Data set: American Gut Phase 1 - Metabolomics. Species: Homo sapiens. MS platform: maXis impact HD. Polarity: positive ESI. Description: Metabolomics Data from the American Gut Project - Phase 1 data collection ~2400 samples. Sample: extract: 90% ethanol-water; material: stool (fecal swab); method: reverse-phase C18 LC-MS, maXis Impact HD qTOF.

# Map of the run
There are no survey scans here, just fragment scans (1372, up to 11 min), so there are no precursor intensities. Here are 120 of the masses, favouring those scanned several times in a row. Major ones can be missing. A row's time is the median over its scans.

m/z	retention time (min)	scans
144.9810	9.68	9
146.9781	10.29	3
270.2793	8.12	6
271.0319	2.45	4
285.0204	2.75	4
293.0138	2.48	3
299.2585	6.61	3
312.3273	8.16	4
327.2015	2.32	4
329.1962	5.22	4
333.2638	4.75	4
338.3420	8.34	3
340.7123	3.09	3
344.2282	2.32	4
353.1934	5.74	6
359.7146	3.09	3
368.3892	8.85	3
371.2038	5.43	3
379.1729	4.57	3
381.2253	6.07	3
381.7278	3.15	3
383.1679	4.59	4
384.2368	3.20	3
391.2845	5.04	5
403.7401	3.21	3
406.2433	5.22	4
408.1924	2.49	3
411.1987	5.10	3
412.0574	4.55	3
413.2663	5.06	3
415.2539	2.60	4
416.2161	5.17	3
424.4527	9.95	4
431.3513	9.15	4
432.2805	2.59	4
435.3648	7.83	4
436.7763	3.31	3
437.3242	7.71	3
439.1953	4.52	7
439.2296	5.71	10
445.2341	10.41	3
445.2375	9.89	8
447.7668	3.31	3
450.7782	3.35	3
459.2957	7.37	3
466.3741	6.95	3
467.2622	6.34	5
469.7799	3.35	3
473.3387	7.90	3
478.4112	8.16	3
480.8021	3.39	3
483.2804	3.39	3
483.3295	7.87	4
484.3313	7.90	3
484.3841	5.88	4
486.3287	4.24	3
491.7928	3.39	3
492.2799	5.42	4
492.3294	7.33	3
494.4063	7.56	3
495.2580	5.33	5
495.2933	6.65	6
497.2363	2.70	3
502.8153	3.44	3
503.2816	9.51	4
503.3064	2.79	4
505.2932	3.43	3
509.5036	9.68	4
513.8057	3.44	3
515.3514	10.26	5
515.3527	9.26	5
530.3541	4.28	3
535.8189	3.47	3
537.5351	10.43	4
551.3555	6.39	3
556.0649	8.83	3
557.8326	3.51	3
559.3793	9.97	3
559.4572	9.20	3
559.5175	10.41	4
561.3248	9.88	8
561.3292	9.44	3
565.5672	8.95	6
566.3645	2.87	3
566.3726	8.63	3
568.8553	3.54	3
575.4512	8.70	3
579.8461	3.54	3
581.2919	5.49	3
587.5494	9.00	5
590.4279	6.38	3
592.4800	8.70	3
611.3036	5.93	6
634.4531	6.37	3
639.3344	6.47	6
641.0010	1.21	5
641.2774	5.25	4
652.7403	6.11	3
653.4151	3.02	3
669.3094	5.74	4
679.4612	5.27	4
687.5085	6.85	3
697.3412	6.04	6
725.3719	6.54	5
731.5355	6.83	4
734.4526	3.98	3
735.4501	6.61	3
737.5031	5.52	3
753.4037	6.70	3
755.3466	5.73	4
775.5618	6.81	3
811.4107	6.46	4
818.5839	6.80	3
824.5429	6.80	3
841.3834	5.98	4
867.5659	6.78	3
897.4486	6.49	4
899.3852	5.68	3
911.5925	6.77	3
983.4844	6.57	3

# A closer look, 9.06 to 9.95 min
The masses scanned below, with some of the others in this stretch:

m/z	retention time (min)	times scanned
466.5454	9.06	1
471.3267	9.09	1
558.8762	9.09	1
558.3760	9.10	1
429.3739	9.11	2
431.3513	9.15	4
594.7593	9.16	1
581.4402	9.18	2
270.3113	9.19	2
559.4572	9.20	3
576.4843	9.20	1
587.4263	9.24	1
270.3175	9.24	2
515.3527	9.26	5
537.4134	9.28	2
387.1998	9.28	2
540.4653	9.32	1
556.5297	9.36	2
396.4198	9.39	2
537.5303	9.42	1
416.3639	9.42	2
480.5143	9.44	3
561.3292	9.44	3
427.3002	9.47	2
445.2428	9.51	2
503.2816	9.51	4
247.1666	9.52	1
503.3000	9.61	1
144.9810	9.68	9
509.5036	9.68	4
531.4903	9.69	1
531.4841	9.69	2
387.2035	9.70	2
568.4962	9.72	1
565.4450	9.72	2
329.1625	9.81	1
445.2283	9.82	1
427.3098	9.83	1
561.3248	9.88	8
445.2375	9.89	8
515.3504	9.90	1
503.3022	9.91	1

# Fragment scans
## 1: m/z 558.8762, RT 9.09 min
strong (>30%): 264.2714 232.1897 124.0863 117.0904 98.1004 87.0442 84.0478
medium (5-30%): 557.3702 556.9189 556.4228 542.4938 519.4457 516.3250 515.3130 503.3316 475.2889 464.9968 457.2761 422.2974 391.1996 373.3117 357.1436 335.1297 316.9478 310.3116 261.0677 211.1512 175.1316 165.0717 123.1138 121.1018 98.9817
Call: Fragments with one fitting formula: 124.0863 C6H10N3+, 121.1018 C9H13+, 87.0442 C4H7O2+. No formula scored well. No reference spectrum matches.

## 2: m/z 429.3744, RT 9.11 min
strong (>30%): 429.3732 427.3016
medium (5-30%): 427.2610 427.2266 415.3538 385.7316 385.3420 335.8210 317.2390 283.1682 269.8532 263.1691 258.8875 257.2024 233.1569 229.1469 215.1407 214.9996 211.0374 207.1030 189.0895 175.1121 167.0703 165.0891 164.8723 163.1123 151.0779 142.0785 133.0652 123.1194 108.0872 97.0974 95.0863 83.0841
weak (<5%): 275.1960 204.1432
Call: Composition C29H49O2+; not identified further. This scan alone may not settle the call.

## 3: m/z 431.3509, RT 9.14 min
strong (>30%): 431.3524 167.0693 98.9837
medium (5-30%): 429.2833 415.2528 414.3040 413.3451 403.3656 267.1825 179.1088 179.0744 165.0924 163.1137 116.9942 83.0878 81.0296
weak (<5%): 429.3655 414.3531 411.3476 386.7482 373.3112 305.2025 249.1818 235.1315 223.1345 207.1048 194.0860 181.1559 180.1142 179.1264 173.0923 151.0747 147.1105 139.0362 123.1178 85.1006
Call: Ion formula probably C28H47O3+. Much of the strong signal is not assigned to this ion.

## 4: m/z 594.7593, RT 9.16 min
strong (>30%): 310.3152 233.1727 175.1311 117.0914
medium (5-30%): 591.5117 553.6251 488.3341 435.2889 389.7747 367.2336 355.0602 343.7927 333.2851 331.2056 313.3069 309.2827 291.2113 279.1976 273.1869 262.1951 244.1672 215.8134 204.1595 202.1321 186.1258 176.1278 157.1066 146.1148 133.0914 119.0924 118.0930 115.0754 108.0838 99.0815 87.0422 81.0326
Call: Fragments with one fitting formula: 117.0914 C6H13O2+, 115.0754 C6H11O2+. No formula scored well. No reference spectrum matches.

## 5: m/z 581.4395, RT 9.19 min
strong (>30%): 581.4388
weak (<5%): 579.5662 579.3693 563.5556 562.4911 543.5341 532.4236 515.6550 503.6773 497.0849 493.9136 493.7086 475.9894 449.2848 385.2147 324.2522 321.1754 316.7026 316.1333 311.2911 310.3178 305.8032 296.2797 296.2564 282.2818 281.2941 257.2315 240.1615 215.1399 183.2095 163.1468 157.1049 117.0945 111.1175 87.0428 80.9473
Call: Ion formula probably C32H62NaO7+. Another ion of the same compound would help confirm this.

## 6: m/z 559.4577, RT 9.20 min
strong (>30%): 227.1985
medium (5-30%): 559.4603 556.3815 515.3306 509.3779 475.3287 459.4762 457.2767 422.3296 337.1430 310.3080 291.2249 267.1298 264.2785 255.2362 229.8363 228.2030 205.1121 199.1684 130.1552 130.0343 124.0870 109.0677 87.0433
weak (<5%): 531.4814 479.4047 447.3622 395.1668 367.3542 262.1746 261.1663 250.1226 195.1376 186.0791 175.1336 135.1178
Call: Ion formula probably C32H63O7+.

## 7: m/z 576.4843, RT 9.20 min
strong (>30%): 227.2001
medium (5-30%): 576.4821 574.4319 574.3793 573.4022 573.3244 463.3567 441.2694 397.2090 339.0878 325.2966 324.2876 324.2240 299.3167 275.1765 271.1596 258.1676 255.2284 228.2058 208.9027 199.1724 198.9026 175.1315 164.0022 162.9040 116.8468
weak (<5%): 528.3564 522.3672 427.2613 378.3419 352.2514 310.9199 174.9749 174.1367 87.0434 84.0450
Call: Ion C32H66NO7+, likely [M+NH4]+ of C32H62O7; structure open. This scan alone may not settle the call. Estimated probability 0.72.
Chance of each structure for C32H62O7 [M+NH4]+:
  CCCCCCCCCCCC(=O)OCCOCCOCCOCCOC(=O)CCCCCCCCCCC 0.24
  not listed 0.76
Peak formulas, by exact mass:
  m/z 87.0434 C4H7O2+
  m/z 175.1315 C9H19O3+
  m/z 227.2001 C14H27O2+
  m/z 576.4821 C32H66NO7+ precursor

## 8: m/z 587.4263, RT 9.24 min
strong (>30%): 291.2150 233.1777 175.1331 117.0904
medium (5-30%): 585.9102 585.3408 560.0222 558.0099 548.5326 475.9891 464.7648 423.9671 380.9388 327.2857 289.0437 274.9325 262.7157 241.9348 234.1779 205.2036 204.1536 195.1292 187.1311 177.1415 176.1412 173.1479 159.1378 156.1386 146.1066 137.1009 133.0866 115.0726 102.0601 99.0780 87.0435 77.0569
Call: Fragments with one fitting formula: 156.1386 C9H18NO+, 133.0866 C6H13O3+, 87.0435 C4H7O2+. No formula scored well. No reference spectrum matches.

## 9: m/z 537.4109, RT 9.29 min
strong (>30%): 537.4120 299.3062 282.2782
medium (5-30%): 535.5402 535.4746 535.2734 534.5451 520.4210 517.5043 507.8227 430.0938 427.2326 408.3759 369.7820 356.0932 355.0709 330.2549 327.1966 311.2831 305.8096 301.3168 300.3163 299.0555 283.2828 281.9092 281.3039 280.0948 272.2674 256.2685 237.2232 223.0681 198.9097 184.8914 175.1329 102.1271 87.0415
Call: Ion formula probably C30H58NaO6+. Another ion of the same compound would help confirm this.

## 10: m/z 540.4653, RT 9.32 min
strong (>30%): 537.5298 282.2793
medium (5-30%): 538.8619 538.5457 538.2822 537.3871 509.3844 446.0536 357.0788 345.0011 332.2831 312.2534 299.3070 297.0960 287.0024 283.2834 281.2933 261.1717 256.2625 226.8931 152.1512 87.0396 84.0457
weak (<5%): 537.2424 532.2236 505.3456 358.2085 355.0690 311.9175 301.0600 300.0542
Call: Ion formula probably C32H62NO5+. This scan alone may not settle the call. Much of the strong signal is not assigned to this ion.

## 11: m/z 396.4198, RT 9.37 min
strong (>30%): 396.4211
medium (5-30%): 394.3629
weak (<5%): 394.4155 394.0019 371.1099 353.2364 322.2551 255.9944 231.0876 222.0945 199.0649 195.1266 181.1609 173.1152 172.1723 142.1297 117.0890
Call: Ion formula probably C26H54NO+. This scan alone may not settle the call.

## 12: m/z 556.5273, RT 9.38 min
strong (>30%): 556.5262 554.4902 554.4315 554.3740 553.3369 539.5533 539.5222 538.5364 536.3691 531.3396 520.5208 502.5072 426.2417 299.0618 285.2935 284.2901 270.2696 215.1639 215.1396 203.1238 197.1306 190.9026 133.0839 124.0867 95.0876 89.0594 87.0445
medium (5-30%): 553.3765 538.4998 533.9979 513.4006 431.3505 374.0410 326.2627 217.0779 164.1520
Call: Composition C34H70NO4+; not identified further. This scan alone may not settle the call. Much of the strong signal is not assigned to this ion.

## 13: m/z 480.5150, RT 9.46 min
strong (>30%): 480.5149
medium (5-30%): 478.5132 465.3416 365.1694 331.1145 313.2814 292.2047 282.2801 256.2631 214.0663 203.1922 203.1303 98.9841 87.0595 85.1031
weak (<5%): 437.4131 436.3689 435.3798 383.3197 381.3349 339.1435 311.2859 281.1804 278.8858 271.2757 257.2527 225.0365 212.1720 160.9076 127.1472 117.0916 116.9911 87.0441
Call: Ion formula probably C32H66NO+. This scan alone may not settle the call.

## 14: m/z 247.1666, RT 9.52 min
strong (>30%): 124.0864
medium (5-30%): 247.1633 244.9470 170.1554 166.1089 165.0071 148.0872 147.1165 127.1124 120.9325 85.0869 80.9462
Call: Ion formula probably C12H19N6+. This scan alone may not settle the call. Estimated probability 0.90.
Peak formulas, by exact mass:
  m/z 124.0864 C6H10N3+
  m/z 148.0872 C8H10N3+ (loss of C4H9N3)
  m/z 166.1089 C7H12N5+ (loss of C5H7N)
  m/z 247.1633 C12H19N6+ precursor

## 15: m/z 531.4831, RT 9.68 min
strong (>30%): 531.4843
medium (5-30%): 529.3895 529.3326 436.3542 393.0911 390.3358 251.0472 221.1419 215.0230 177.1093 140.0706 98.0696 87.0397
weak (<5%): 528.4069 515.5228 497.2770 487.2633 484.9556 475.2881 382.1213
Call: Ion formula probably C32H64N2NaO2+. Another ion of the same compound would help confirm this.

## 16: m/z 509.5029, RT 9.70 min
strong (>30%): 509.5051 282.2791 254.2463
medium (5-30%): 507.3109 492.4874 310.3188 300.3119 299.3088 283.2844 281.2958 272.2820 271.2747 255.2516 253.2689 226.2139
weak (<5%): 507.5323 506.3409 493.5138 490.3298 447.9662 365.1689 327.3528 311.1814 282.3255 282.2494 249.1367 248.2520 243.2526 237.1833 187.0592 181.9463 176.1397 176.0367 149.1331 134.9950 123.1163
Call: Ion formula probably C32H65N2O2+. This scan alone may not settle the call. Estimated probability 0.77.
Chance of each structure for C32H64N2O2 [M+H]+:
  N-[2-(tetradecanoylamino)ethyl]hexadecanamide, CCCCCCCCCCCCCCCC(=O)NCCNC(=O)CCCCCCCCCCCCC 0.11
  N-[4-(tetradecanoylamino)butyl]tetradecanamide, CCCCCCCCCCCCCC(=O)NCCCCNC(=O)CCCCCCCCCCCCC 0.03
  not listed 0.86
Peak formulas, by exact mass:
  m/z 123.1163 C9H15+
  m/z 149.1331 C11H17+
  m/z 237.1833 C15H25O2+
  m/z 254.2463 C16H32NO+
  m/z 271.2747 C16H35N2O+
  m/z 281.2958 C18H37N2+
  m/z 282.2791 C18H36NO+
  m/z 509.5051 C32H65N2O2+ precursor

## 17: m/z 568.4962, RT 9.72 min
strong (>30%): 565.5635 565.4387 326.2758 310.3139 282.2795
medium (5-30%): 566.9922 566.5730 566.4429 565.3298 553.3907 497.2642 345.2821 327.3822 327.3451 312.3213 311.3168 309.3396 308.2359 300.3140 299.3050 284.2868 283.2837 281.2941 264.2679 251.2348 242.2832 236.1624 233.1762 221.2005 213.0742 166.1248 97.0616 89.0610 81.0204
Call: Ion formula probably C34H66NO5+. This scan alone may not settle the call. Much of the strong signal is not assigned to this ion.

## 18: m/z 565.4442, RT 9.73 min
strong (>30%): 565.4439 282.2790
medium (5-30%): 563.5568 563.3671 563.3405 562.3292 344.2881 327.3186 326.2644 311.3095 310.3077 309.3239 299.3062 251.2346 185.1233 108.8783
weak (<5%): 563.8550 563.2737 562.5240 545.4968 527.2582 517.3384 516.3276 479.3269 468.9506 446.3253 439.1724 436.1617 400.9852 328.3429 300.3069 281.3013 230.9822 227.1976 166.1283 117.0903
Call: Ion formula probably C32H62NaO6+. Another ion of the same compound would help confirm this.

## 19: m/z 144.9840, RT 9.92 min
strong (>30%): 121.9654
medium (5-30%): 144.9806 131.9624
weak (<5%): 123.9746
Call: Ion formula probably C5H2N2NaS+. This scan alone may not settle the call. Much of the strong signal is not assigned to this ion.

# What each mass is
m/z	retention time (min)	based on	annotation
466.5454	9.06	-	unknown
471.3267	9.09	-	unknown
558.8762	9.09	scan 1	unknown
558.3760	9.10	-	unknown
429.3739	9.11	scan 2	probably C29H49O2+
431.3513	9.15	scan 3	tentatively C28H47O3+ (the spectrum may be mixed)
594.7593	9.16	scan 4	unknown
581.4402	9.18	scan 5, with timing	probably [M+Na]+ of the molecule that gives 576.4843 (C32H62O7)
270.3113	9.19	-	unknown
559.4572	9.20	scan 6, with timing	probably [M+H]+ of the molecule that gives 576.4843 (C32H62O7)
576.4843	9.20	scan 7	probably C32H62O7 [M+NH4]+
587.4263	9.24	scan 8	unknown
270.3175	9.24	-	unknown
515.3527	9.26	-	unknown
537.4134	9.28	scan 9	tentatively C30H58NaO6+
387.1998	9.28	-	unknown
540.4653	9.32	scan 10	tentatively C32H62NO5+ (the spectrum may be mixed)
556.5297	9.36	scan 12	probably C34H70NO4+ (the spectrum may be mixed)
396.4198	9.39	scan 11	tentatively C26H54NO+
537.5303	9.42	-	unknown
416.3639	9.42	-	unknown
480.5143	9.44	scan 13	tentatively C32H66NO+
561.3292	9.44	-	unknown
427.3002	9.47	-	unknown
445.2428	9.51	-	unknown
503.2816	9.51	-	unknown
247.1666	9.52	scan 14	tentatively C12H19N6+
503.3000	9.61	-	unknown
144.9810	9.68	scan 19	tentatively C5H2N2NaS+ (the spectrum may be mixed)
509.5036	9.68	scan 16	tentatively C32H65N2O2+
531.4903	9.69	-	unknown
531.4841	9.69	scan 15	tentatively C32H64N2NaO2+
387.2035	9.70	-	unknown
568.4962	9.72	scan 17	tentatively C34H66NO5+ (the spectrum may be mixed)
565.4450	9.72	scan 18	tentatively C32H62NaO6+
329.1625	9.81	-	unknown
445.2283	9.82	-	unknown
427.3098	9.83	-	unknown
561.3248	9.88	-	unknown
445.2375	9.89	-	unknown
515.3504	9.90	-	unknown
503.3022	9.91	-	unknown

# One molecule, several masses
- At 9.20 min, 3 masses probably come from one molecule, C32H62O7: 576.4843 [M+NH4]+, 559.4572 [M+H]+ and 581.4402 [M+Na]+.